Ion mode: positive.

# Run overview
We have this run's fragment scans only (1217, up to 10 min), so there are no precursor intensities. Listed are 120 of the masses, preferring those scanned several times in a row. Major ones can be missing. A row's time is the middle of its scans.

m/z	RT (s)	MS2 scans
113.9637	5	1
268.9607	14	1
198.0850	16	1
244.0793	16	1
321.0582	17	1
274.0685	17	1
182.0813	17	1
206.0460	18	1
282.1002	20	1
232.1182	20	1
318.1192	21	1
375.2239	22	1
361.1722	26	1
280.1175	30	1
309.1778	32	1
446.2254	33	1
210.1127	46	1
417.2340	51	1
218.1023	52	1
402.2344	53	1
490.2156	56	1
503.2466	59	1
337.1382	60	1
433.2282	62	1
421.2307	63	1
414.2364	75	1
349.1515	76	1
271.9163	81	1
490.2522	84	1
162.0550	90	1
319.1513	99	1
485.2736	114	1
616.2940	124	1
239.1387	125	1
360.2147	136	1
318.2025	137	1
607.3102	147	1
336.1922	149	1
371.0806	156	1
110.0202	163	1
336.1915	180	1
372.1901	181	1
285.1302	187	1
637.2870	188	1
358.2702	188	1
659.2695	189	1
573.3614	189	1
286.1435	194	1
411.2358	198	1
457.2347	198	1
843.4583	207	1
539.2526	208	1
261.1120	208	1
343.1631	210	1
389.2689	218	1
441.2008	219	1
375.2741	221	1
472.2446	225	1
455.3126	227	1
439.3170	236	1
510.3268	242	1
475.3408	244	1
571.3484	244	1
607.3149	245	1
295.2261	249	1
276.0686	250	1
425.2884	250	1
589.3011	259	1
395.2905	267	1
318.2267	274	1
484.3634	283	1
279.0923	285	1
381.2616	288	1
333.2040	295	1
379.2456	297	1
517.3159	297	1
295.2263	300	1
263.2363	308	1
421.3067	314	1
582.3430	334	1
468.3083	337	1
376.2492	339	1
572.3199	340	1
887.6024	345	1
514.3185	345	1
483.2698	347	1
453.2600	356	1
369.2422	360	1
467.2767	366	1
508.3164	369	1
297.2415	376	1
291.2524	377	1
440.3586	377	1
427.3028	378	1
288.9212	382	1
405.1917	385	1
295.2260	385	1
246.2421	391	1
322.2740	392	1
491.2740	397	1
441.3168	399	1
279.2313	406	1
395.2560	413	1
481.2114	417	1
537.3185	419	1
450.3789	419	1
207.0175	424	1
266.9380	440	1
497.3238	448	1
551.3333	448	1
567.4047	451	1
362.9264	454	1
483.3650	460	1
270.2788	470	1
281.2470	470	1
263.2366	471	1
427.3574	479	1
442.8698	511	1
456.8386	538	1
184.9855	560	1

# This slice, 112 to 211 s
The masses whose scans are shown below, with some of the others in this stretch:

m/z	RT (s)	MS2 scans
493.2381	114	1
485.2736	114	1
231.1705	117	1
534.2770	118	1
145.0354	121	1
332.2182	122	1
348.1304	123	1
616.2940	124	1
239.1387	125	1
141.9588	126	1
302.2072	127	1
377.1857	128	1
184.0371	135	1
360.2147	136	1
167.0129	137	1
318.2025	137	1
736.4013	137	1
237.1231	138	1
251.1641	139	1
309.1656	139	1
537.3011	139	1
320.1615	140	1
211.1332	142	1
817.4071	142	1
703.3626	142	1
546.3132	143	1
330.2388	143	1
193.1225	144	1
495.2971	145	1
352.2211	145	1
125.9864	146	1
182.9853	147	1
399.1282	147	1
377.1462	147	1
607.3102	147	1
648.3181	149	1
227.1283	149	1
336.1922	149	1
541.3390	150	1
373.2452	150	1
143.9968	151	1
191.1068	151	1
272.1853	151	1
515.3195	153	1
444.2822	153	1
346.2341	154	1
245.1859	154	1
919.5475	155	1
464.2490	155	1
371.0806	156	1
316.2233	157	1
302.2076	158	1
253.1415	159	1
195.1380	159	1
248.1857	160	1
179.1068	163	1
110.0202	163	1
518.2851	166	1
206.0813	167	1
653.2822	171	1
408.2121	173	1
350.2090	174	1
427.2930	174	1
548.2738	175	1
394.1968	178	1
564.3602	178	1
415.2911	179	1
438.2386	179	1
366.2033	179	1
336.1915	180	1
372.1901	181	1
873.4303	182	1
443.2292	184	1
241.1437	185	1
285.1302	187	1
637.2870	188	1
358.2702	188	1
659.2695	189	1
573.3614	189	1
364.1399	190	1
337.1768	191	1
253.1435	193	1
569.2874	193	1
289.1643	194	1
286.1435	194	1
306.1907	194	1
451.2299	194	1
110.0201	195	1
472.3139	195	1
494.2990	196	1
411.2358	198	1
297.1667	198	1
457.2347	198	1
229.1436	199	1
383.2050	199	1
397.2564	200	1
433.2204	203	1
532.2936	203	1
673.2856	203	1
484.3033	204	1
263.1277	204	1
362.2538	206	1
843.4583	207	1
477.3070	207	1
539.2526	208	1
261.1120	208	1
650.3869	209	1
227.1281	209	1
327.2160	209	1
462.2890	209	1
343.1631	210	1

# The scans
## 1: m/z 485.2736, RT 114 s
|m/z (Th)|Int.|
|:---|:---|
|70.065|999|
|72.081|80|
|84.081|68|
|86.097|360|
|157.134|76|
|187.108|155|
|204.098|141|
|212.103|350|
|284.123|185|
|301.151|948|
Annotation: By mass alone: 157.134 C8H17N2O+, 86.097 C5H12N+, 84.081 C5H10N+, 72.081 C4H10N+, 70.065 C4H8N+.

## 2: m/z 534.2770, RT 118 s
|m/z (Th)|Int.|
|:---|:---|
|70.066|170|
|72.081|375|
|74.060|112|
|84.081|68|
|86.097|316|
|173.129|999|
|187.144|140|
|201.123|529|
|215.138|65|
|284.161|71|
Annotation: Likely formula C22H39N5O10 ([M+H]+, ion C22H40N5O10+).
Fragment ions:
  70.066: C4H8N+
  72.081: C4H10N+
  74.060: C3H8NO+
  84.081: C5H10N+
  86.097: C5H12N+
  173.129: C8H17N2O2+
  187.144: C9H19N2O2+
  201.123: C9H17N2O3+
  215.138: C10H19N2O3+
  284.161: C13H22N3O4+

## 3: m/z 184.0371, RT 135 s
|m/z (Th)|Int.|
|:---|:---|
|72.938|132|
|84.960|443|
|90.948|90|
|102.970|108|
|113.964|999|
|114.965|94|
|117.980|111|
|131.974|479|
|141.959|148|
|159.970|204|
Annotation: Reads as inorganic or metal-containing ion.

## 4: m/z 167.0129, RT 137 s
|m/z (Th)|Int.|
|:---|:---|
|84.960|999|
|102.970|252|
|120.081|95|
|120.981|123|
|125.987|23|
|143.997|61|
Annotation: Probably not a sample metabolite as such: calcium adduct ion, CaC5H7N2O2+.

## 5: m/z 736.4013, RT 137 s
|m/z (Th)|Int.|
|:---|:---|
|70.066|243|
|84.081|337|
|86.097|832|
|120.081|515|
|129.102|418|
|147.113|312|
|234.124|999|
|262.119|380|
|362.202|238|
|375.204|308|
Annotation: Ion formula probably C33H54N9O10+.
Fragment ions:
  70.066: C4H8N+
  84.081: C5H10N+
  86.097: C5H12N+
  120.081: C8H10N+
  129.102: C6H13N2O+
  147.113: C6H15N2O2+
  234.124: C12H16N3O2+
  262.119: C13H16N3O3+

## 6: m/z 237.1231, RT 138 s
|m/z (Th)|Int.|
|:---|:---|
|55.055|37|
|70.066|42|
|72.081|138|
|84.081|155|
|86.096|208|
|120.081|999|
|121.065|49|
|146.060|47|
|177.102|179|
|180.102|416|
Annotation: [M+H]+ of C12H16N2O3; probably methyl (2S)-2-[(2-aminoacetyl)amino]-3-phenylpropanoate, COC(=O)C(Cc1ccccc1)NC(=O)CN or a near isomer.
Fragment ions:
  70.066: C4H8N+
  72.081: C4H10N+
  84.081: C5H10N+
  86.096: C5H12N+
  120.081: C8H10N+
  121.065: C8H9O+
  146.060: C9H8NO+
  177.102: C10H13N2O+
  180.102: C10H14NO2+

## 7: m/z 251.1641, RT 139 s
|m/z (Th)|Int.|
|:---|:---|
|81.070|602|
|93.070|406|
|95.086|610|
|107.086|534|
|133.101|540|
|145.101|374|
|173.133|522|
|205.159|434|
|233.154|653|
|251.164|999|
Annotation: Precursor loses H2O to 233.154, CH2O2 to 205.159. By mass alone: 173.133 C13H17+, 145.101 C11H13+, 133.101 C10H13+, 107.086 C8H11+, 95.086 C7H11+, 93.070 C7H9+, 81.070 C6H9+.

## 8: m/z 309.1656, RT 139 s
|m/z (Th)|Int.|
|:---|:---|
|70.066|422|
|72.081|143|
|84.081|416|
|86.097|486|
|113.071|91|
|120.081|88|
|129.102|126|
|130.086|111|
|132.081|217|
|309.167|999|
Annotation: Ion formula probably C12H25N2O7+. This spectrum alone may not be enough to confirm it.
Possible structures for C12H24N2O7 [M+H]+ (probability):
  0.35 fructosyl-lysine, NC(CCCCNCC(=O)C(O)C(O)C(O)CO)C(=O)O
  0.65 none of these
Fragment ions:
  70.066: C4H8N+
  72.081: C4H10N+
  84.081: C5H10N+
  86.097: C5H12N+
  113.071: C5H9N2O+
  120.081: C8H10N+
  129.102: C6H13N2O+
  130.086: C6H12NO2+
  132.081: C9H10N+
  309.167: C12H25N2O7+ precursor

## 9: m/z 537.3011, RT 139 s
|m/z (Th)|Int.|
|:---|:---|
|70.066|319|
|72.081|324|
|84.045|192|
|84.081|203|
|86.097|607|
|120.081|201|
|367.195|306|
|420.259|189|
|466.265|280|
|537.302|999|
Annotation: Ion formula probably C23H42N6NaO7+. This ion alone may not settle the call.
Fragment ions:
  70.066: C4H8N+
  72.081: C4H10N+
  84.045: C4H6NO+
  84.081: C5H10N+
  86.097: C5H12N+
  120.081: C8H10N+
  537.302: C23H42N6NaO7+ precursor

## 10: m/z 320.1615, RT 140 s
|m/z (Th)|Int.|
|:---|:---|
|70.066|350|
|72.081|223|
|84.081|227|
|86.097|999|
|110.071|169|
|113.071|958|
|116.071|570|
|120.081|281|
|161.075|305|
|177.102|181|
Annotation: Ion formula probably C13H26N3O4S+.
Possible structures for C13H25N3O4S [M+H]+ (probability):
  0.12 Gly-Met-Ile, CCC(C)C(NC(=O)C(CCSC)NC(=O)CN)C(=O)O
  0.88 none of these
Fragment ions:
  70.066: C4H8N+
  72.081: C4H10N+
  84.081: C5H10N+
  86.097: C5H12N+
  110.071: C5H8N3+
  113.071: C5H9N2O+
  116.071: C5H10NO2+
  120.081: C8H10N+
  161.075: C6H13N2OS+
  177.102: C10H13N2O+

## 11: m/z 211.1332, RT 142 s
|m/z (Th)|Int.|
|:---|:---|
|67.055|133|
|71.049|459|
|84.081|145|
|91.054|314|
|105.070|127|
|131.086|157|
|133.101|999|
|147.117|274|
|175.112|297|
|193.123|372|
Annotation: Precursor loses H2O to 193.123, 2 H2O to 175.112, CH2O2 + H2O to 147.117. By mass alone: 147.117 C11H15+, 133.101 C10H13+, 105.070 C8H9+, 91.054 C7H7+, 71.049 C4H7O+, 67.055 C5H7+.

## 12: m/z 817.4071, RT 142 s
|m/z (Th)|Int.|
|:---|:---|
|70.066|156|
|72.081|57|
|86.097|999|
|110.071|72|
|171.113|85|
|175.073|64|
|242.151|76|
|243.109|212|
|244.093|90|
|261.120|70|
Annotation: Likely formula C19H28N4O6 ([2M+H]+, ion C38H57N8O12+). This ion alone may not settle the call.
Fragment ions:
  70.066: C4H8N+
  72.081: C4H10N+
  86.097: C5H12N+
  110.071: C5H8N3+
  171.113: C8H15N2O2+
  175.073: C7H7N6+

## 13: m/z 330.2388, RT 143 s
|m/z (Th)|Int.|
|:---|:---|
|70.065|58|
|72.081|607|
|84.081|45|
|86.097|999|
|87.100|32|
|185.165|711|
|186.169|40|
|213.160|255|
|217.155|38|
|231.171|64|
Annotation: Likely formula C16H31N3O4 ([M+H]+, ion C16H32N3O4+).
Possible structures for C16H31N3O4 [M+H]+ (probability):
  0.11 Leu-Val-Val, CC(C)CC(N)C(=O)NC(C(=O)NC(C(=O)O)C(C)C)C(C)C
  0.05 Ile-Val-Val, CCC(C)C(N)C(=O)NC(C(=O)NC(C(=O)O)C(C)C)C(C)C
  0.05 Val-Ile-Val, CCC(C)C(NC(=O)C(N)C(C)C)C(=O)NC(C(=O)O)C(C)C
  0.03 Val-Leu-Val, CC(C)CC(NC(=O)C(N)C(C)C)C(=O)NC(C(=O)O)C(C)C
  0.76 none of these
Fragment ions:
  70.065: C4H8N+
  72.081: C4H10N+
  84.081: C5H10N+
  86.097: C5H12N+
  185.165: C10H21N2O+
  213.160: C11H21N2O2+
  231.171: C11H23N2O3+

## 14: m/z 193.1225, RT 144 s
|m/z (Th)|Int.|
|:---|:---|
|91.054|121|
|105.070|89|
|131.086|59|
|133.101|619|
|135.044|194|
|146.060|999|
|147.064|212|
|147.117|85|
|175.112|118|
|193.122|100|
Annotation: Composition C12H17O2+; not identified further. Much of the strong signal is not assigned to this ion.

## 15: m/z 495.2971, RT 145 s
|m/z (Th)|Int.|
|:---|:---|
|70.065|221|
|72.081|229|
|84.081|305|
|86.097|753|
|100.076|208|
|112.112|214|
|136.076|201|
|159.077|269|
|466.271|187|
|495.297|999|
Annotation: Likely formula C28H38N4O4 ([M+H]+, ion C28H39N4O4+).
Possible structures for C28H38N4O4 [M+H]+ (probability):
  0.17 O=C1CC2NCCCNCCCCN(CCCN1)C(=O)CCc1ccc(O)c(c1)Oc1ccc2cc1 (in silico)
  0.83 none of these
Fragment ions:
  70.065: C4H8N+
  72.081: C4H10N+
  84.081: C5H10N+
  86.097: C5H12N+
  100.076: C5H10NO+
  112.112: C7H14N+
  136.076: C8H10NO+
  159.077: C6H11N2O3+
  466.271: C27H36N3O4+
  495.297: C28H39N4O4+ precursor

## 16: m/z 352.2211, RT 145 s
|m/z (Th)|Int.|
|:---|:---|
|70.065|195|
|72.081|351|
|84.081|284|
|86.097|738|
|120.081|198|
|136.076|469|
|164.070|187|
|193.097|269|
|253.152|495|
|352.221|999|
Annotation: Comes out with scan 13, and the two masses fit one molecule, C16H31N3O4, as [M+H]+ there and [M+Na]+ here. That would make the ion C16H31N3NaO4+.
Fragment ions:
  70.065: C4H8N+
  72.081: C4H10N+
  84.081: C5H10N+
  86.097: C5H12N+
  120.081: C8H10N+
  136.076: C8H10NO+
  164.070: C9H10NO2+
  193.097: C10H13N2O2+
  253.152: C11H22N2NaO3+
  352.221: C16H31N3NaO4+ precursor

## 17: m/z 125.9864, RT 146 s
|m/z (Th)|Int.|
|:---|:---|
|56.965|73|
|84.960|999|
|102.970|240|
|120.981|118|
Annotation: Probably not a sample metabolite as such: calcium adduct ion, CaC3H4NO2+.

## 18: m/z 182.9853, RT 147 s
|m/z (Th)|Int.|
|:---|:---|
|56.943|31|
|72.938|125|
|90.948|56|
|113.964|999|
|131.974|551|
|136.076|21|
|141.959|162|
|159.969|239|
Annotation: Reads as inorganic or metal-containing ion.

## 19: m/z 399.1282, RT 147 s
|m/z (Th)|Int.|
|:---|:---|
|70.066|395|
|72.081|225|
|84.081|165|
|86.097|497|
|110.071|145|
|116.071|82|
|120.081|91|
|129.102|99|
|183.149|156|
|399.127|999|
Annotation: [M+Na]+ of C17H20N4O6, probably Riboflavin, Cc1cc2nc3c(=O)[nH]c(=O)nc-3n(CC(O)C(O)C(O)CO)c2cc1C.
Possible structures for C17H20N4O6 [M+Na]+ (probability):
  0.75 Riboflavin, Cc1cc2nc3c(=O)[nH]c(=O)nc-3n(CC(O)C(O)C(O)CO)c2cc1C
  0.25 none of these
Fragment ions:
  70.066: C4H8N+
  72.081: C4H10N+
  84.081: C5H10N+
  86.097: C5H12N+
  110.071: C5H8N3+
  116.071: C5H10NO2+
  120.081: C8H10N+
  129.102: C6H13N2O+
  399.127: C17H20N4NaO6+ precursor

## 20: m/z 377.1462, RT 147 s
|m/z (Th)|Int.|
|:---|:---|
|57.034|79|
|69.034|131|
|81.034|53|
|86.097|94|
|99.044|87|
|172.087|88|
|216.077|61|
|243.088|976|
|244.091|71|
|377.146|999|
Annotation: Appears at about the same time as scan 19, and together they fit one molecule, C17H20N4O6, as [M+Na]+ there and [M+H]+ here. [M+H]+ of Riboflavin (C17H20N4O6); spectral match. Cc1cc2nc3c(O)nc(=O)nc-3n(CC(O)C(O)C(O)CO)c2cc1C.
Fragment ions:
  57.034: C3H5O+
  69.034: C4H5O+
  81.034: C5H5O+
  99.044: C5H7O2+
  172.087: C10H10N3+
  216.077: C11H10N3O2+
  377.146: C17H21N4O6+ precursor

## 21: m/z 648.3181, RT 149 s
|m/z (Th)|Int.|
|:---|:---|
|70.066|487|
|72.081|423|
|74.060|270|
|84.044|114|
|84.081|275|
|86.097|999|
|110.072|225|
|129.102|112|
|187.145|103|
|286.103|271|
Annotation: By mass alone: 86.097 C5H12N+, 84.081 C5H10N+, 84.044 C4H6NO+, 74.060 C3H8NO+, 72.081 C4H10N+, 70.066 C4H8N+.

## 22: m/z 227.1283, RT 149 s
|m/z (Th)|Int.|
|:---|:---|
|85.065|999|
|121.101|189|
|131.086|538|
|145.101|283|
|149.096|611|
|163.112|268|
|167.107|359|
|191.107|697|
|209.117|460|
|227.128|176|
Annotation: [M+H]+ of C12H18O4. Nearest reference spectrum 12-hydroxyjasmonic acid, C1(CC(=O)O)CCC(=O)C1CC=CCCO; the fit is partial, so an isomer is as likely.
Fragment ions:
  85.065: C5H9O+
  131.086: C10H11+
  145.101: C11H13+
  149.096: C10H13O+
  163.112: C11H15O+
  167.107: C10H15O2+
  191.107: C12H15O2+
  209.117: C12H17O3+
  227.128: C12H19O4+ precursor

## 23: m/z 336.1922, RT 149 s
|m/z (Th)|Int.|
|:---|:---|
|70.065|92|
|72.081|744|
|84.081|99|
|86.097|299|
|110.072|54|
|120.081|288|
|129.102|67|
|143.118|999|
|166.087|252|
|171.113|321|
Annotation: Tentatively Ala-Val-Phe, CC(N)C(=O)NC(C(=O)NC(Cc1ccccc1)C(=O)O)C(C)C or a related isomer (C17H25N3O4, [M+H]+).
Possible structures for C17H25N3O4 [M+H]+ (probability):
  0.25 Ala-Val-Phe, CC(N)C(=O)NC(C(=O)NC(Cc1ccccc1)C(=O)O)C(C)C
  0.07 Val-Ala-Phe, CC(NC(=O)C(N)C(C)C)C(=O)NC(Cc1ccccc1)C(=O)O
  0.68 none of these
Fragment ions:
  70.065: C4H8N+
  72.081: C4H10N+
  84.081: C5H10N+
  86.097: C5H12N+
  110.072: C5H8N3+
  120.081: C8H10N+
  129.102: C6H13N2O+
  143.118: C7H15N2O+
  166.087: C9H12NO2+
  171.113: C8H15N2O2+

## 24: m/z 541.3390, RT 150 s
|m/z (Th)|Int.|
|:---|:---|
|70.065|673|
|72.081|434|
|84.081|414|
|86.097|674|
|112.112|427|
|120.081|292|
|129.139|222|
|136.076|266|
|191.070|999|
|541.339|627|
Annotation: Ion formula probably C30H45N4O5+.
Fragment ions:
  70.065: C4H8N+
  72.081: C4H10N+
  84.081: C5H10N+
  86.097: C5H12N+
  112.112: C7H14N+
  120.081: C8H10N+
  129.139: C7H17N2+
  136.076: C8H10NO+
  191.070: C11H11O3+
  541.339: C30H45N4O5+ precursor

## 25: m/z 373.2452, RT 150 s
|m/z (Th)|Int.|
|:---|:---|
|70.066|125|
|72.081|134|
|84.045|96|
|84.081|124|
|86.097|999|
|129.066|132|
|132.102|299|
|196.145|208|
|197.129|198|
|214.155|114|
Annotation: Likely formula C17H32N4O5 ([M+H]+, ion C17H33N4O5+).
Possible structures for C17H32N4O5 [M+H]+ (probability):
  0.08 Gln-Ile-Leu, CCC(C)C(NC(=O)C(N)CCC(N)=O)C(=O)NC(CC(C)C)C(=O)O
  0.05 Gln-Leu-Ile, CCC(C)C(NC(=O)C(CC(C)C)NC(=O)C(N)CCC(N)=O)C(=O)O
  0.05 Gln-Leu-Leu, CC(C)CC(NC(=O)C(CC(C)C)NC(=O)C(N)CCC(N)=O)C(=O)O
  0.82 none of these
Fragment ions:
  70.066: C4H8N+
  72.081: C4H10N+
  84.045: C4H6NO+
  84.081: C5H10N+
  86.097: C5H12N+
  129.066: C5H9N2O2+
  132.102: C6H14NO2+
  196.145: C10H18N3O+
  197.129: C10H17N2O2+
  214.155: C10H20N3O2+

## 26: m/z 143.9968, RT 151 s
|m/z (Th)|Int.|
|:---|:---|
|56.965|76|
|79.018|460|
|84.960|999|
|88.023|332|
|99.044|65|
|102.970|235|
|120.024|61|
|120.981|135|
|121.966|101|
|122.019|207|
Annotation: Reads as inorganic or metal-containing ion. This scan alone may not settle the call.

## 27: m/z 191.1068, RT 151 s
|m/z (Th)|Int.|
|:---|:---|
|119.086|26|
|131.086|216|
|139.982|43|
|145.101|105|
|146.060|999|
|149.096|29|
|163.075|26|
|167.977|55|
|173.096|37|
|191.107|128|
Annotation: Comes out with scan 22, and the two masses fit one molecule, C12H18O4, as [M+H]+ there and [M+H-2H2O]+ here. That would make the ion C12H15O2+.

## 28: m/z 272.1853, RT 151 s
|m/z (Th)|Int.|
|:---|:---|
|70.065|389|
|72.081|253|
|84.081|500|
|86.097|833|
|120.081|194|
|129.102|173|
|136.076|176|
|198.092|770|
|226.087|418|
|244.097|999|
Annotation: Ion formula probably C14H26NO4+.

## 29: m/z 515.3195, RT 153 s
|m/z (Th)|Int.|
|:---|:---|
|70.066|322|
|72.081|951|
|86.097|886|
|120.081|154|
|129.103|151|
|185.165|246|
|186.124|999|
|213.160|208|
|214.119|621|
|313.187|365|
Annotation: Ion formula probably C23H43N6O7+. This scan alone may not settle the call.
Fragment ions:
  70.066: C4H8N+
  72.081: C4H10N+
  86.097: C5H12N+
  120.081: C8H10N+
  129.103: C6H13N2O+
  185.165: C10H21N2O+
  186.124: C8H16N3O2+
  213.160: C11H21N2O2+
  214.119: C9H16N3O3+
  313.187: C14H25N4O4+

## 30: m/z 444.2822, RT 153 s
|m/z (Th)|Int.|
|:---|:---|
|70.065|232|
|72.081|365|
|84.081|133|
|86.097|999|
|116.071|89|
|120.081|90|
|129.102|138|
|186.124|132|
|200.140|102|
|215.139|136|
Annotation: Ion formula probably C20H38N5O6+.
Fragment ions:
  70.065: C4H8N+
  72.081: C4H10N+
  84.081: C5H10N+
  86.097: C5H12N+
  116.071: C5H10NO2+
  120.081: C8H10N+
  129.102: C6H13N2O+
  186.124: C8H16N3O2+
  200.140: C9H18N3O2+
  215.139: C10H19N2O3+

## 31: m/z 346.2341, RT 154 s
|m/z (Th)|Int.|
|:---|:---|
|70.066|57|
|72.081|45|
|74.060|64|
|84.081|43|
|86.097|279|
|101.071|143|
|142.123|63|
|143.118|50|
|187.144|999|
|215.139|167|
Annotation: Likely formula C16H31N3O5 ([M+H]+, ion C16H32N3O5+).
Possible structures for C16H31N3O5 [M+H]+ (probability):
  0.13 Thr-Ile-Ile, CCC(C)C(NC(=O)C(NC(=O)C(N)C(C)O)C(C)CC)C(=O)O
  0.07 Thr-Ile-Leu, CCC(C)C(NC(=O)C(N)C(C)O)C(=O)NC(CC(C)C)C(=O)O
  0.05 Thr-Leu-Ile, CCC(C)C(NC(=O)C(CC(C)C)NC(=O)C(N)C(C)O)C(=O)O
  0.75 none of these
Fragment ions:
  70.066: C4H8N+
  72.081: C4H10N+
  74.060: C3H8NO+
  84.081: C5H10N+
  86.097: C5H12N+
  101.071: C4H9N2O+
  142.123: C8H16NO+
  143.118: C7H15N2O+
  187.144: C9H19N2O2+
  215.139: C10H19N2O3+

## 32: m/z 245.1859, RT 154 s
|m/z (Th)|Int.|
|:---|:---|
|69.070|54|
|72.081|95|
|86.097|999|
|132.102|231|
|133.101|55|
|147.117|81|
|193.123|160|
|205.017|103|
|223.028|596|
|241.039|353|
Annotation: Tentatively H-Leu-Ile-OH, CCC(C)C(NC(=O)C(N)CC(C)C)C(=O)O or a related isomer (C12H24N2O3, [M+H]+).
Fragment ions:
  69.070: C5H9+
  72.081: C4H10N+
  86.097: C5H12N+
  132.102: C6H14NO2+
  133.101: C10H13+
  147.117: C11H15+

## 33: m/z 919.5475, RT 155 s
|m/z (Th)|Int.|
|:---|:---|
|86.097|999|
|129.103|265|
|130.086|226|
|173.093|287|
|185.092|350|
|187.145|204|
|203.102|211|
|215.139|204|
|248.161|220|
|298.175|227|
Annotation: Likely formula C20H37N5O7 ([2M+H]+, ion C40H75N10O14+). This ion alone may not settle the call.
Fragment ions:
  86.097: C5H12N+
  129.103: C6H13N2O+
  130.086: C6H12NO2+
  173.093: C7H13N2O3+
  185.092: C8H13N2O3+
  187.145: C9H19N2O2+
  203.102: C8H15N2O4+
  215.139: C10H19N2O3+

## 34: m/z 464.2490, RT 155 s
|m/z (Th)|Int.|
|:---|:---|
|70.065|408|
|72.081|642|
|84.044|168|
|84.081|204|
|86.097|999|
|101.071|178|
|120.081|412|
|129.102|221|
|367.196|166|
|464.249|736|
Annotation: By mass alone: 120.081 C8H10N+, 101.071 C4H9N2O+, 86.097 C5H12N+, 84.081 C5H10N+, 84.044 C4H6NO+, 72.081 C4H10N+, 70.065 C4H8N+. Ranked ion formulas (unconfirmed): C22H34N5O6+ 0.12.

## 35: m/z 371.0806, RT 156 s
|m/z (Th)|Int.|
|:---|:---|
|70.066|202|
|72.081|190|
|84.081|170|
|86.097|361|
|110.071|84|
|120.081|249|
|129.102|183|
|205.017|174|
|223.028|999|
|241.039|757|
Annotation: Reads as metal adduct ion.

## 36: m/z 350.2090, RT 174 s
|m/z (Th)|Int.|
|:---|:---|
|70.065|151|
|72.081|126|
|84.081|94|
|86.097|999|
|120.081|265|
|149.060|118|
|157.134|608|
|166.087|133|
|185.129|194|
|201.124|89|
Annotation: Likely formula C18H27N3O4 ([M+H]+, ion C18H28N3O4+).
Possible structures for C18H27N3O4 [M+H]+ (probability):
  0.08 Ala-Ile-Phe, CCC(C)C(NC(=O)C(C)N)C(=O)NC(Cc1ccccc1)C(=O)O
  0.05 Leu-Ala-Phe, CC(C)CC(N)C(=O)NC(C)C(=O)NC(Cc1ccccc1)C(=O)O
  0.87 none of these
Fragment ions:
  70.065: C4H8N+
  72.081: C4H10N+
  84.081: C5H10N+
  86.097: C5H12N+
  120.081: C8H10N+
  149.060: C9H9O2+
  157.134: C8H17N2O+
  166.087: C9H12NO2+
  185.129: C9H17N2O2+
  201.124: C9H17N2O3+

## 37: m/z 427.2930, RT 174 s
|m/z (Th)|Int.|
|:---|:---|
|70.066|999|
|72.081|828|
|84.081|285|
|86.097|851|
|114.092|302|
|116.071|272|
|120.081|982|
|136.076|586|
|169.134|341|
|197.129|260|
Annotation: Likely formula C21H38N4O5 ([M+H]+, ion C21H39N4O5+).
Fragment ions:
  70.066: C4H8N+
  72.081: C4H10N+
  84.081: C5H10N+
  86.097: C5H12N+
  114.092: C6H12NO+
  116.071: C5H10NO2+
  120.081: C8H10N+
  136.076: C8H10NO+
  169.134: C9H17N2O+
  197.129: C10H17N2O2+

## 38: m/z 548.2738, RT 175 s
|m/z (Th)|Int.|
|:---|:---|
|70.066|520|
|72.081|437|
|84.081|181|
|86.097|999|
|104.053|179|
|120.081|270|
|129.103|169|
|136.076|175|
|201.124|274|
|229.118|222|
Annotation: By mass alone: 129.103 C6H13N2O+, 120.081 C8H10N+, 86.097 C5H12N+, 84.081 C5H10N+, 72.081 C4H10N+, 70.066 C4H8N+.

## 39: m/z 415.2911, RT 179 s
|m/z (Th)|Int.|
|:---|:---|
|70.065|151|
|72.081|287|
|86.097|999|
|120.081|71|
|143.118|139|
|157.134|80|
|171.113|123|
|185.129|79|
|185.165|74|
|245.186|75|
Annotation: Tentatively CC(C)CC(NC(=O)C(CC(C)C)NC(=O)C(NC(=O)C(C)N)C(C)C)C(=O)O or a related isomer (C20H38N4O5, [M+H]+).
Fragment ions:
  70.065: C4H8N+
  72.081: C4H10N+
  86.097: C5H12N+
  120.081: C8H10N+
  143.118: C7H15N2O+
  157.134: C8H17N2O+
  171.113: C8H15N2O2+
  185.129: C9H17N2O2+
  185.165: C10H21N2O+
  245.186: C12H25N2O3+

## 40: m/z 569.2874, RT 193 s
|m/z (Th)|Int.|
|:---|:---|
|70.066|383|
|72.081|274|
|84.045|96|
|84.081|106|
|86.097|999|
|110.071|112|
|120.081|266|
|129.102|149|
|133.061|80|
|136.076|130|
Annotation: By mass alone: 120.081 C8H10N+, 86.097 C5H12N+, 84.081 C5H10N+, 84.045 C4H6NO+, 72.081 C4H10N+, 70.066 C4H8N+.

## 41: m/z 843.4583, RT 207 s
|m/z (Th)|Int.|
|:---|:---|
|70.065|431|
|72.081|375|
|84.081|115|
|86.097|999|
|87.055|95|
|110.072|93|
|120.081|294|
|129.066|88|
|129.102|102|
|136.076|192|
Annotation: By mass alone: 129.066 C5H9N2O2+, 120.081 C8H10N+, 87.055 C3H7N2O+, 86.097 C5H12N+, 84.081 C5H10N+, 72.081 C4H10N+, 70.065 C4H8N+.

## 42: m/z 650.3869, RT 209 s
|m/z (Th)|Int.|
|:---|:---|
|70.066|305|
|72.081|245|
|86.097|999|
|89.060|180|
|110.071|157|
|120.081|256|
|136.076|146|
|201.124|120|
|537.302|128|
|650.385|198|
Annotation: Ion formula probably C31H52N7O8+. This ion alone may not settle the call.
Fragment ions:
  70.066: C4H8N+
  72.081: C4H10N+
  86.097: C5H12N+
  110.071: C5H8N3+
  120.081: C8H10N+
  136.076: C8H10NO+
  201.124: C9H17N2O3+
  537.302: C25H41N6O7+
  650.385: C31H52N7O8+ precursor

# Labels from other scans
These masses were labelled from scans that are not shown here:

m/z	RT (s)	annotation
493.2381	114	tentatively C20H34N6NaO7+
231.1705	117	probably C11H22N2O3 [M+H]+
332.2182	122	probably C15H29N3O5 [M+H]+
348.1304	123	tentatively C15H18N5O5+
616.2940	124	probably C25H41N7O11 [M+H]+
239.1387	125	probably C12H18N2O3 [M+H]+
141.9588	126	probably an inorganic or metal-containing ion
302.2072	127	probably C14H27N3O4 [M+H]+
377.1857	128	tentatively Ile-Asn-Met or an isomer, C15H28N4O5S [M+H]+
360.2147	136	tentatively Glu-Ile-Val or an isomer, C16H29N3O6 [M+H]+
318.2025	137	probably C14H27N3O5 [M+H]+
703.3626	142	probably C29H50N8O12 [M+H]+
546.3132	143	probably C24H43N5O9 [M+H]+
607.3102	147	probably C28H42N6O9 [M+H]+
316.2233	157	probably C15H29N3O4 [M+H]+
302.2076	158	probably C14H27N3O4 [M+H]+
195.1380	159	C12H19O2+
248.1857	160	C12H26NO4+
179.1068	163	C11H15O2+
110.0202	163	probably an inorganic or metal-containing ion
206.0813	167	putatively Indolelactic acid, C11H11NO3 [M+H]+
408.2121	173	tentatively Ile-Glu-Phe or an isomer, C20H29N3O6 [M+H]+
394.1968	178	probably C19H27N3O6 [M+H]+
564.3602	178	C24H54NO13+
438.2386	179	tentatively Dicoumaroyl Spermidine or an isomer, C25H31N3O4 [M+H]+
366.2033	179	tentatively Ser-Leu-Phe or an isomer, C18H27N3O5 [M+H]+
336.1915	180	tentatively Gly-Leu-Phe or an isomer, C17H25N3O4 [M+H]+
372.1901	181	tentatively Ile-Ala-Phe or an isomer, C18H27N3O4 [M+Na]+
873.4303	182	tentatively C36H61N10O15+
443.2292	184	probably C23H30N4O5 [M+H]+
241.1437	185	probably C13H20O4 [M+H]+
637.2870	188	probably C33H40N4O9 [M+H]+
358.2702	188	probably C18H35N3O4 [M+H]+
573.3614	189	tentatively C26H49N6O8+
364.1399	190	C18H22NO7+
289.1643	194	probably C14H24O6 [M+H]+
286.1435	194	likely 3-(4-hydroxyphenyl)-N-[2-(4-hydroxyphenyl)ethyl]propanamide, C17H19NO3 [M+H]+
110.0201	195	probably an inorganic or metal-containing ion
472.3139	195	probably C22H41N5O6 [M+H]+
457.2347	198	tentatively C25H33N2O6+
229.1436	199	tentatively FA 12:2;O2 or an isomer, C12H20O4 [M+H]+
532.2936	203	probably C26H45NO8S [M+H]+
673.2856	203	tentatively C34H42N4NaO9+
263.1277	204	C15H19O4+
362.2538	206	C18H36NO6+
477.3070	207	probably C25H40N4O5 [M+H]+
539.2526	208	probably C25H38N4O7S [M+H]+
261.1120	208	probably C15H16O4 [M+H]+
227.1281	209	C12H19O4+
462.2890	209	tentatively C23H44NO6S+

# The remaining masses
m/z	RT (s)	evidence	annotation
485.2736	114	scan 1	unknown
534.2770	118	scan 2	probably C22H39N5O10 [M+H]+
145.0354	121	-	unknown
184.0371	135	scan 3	probably an inorganic or metal-containing ion
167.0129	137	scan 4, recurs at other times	probably a calcium adduct ion (perhaps background, or a peak's tail)
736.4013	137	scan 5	tentatively C33H54N9O10+
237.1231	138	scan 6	likely methyl (2S)-2-[(2-aminoacetyl)amino]-3-phenylpropanoate or an isomer, C12H16N2O3 [M+H]+
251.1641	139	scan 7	unknown
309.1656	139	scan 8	tentatively C12H25N2O7+
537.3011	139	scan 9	tentatively C23H42N6NaO7+
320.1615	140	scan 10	tentatively C13H26N3O4S+
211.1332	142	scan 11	unknown
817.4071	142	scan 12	probably C19H28N4O6 [2M+H]+
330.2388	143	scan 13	probably C16H31N3O4 [M+H]+
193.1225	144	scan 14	probably C12H17O2+ (the spectrum may be mixed)
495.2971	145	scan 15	probably C28H38N4O4 [M+H]+
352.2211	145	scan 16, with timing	probably [M+Na]+ of the molecule that gives 330.2388 (C16H31N3O4)
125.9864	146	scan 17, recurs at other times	probably a calcium adduct ion (perhaps background, or a peak's tail)
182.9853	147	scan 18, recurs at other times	probably an inorganic or metal-containing ion (perhaps background, or a peak's tail)
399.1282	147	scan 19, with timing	probably [M+Na]+ of the molecule that gives 377.1462 (putatively Riboflavin)
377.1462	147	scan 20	putatively Riboflavin, C17H20N4O6 [M+H]+
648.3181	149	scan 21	unknown
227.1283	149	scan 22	tentatively 12-hydroxyjasmonic acid or an isomer, C12H18O4 [M+H]+
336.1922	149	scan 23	tentatively Ala-Val-Phe or an isomer, C17H25N3O4 [M+H]+
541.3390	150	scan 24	tentatively C30H45N4O5+
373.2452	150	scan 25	probably C17H32N4O5 [M+H]+
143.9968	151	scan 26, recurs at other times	probably an inorganic or metal-containing ion (perhaps background, or a peak's tail)
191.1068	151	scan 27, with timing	probably [M+H-2H2O]+ of the molecule that gives 227.1283 (tentatively 12-hydroxyjasmonic acid or an isomer)
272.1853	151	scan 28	tentatively C14H26NO4+
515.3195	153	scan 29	tentatively C23H43N6O7+
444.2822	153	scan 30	tentatively C20H38N5O6+
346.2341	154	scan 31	probably C16H31N3O5 [M+H]+
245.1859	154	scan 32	tentatively H-Leu-Ile-OH or an isomer, C12H24N2O3 [M+H]+
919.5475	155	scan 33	probably C20H37N5O7 [2M+H]+
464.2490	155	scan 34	unknown
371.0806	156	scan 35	probably a metal adduct ion
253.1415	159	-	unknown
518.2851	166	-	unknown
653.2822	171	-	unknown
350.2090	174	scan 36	probably C18H27N3O4 [M+H]+
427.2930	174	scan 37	probably C21H38N4O5 [M+H]+
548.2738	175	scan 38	unknown
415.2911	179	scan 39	tentatively CC(C)CC(NC(=O)C(CC(C)C)NC(=O)C(NC(=O)C(C)N)C(C)C)C(=O)O or an isomer, C20H38N4O5 [M+H]+
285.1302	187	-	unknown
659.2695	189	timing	probably [M+Na]+ of the molecule that gives 637.2870 (C33H40N4O9)
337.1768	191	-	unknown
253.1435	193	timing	probably [M+H-2H2O]+ of the molecule that gives 289.1643 (C14H24O6)
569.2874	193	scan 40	unknown
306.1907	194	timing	probably [M+NH4]+ of the molecule that gives 289.1643 (C14H24O6)
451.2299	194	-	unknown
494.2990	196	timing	probably [M+Na]+ of the molecule that gives 472.3139 (C22H41N5O6)
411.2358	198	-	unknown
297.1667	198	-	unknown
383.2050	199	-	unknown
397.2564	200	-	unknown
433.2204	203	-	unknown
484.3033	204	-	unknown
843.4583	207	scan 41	unknown
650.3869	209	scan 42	tentatively C31H52N7O8+
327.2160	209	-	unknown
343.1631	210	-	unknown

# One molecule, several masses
- At 143 s, 2 masses probably come from one molecule, C16H31N3O4: 330.2388 [M+H]+ and 352.2211 [M+Na]+.
- At 147 s, 2 masses probably come from one molecule, putatively Riboflavin (C17H20N4O6): 377.1462 [M+H]+ and 399.1282 [M+Na]+.
- At 149 s, 2 masses probably come from one molecule, tentatively 12-hydroxyjasmonic acid or an isomer (C12H18O4): 227.1283 [M+H]+ and 191.1068 [M+H-2H2O]+.
- At 188 s, 2 masses probably come from one molecule, C33H40N4O9: 637.2870 [M+H]+ and 659.2695 [M+Na]+.
- At 194 s, 3 masses probably come from one molecule, C14H24O6: 289.1643 [M+H]+, 306.1907 [M+NH4]+ and 253.1435 [M+H-2H2O]+.
- At 195 s, 2 masses probably come from one molecule, C22H41N5O6: 472.3139 [M+H]+ and 494.2990 [M+Na]+.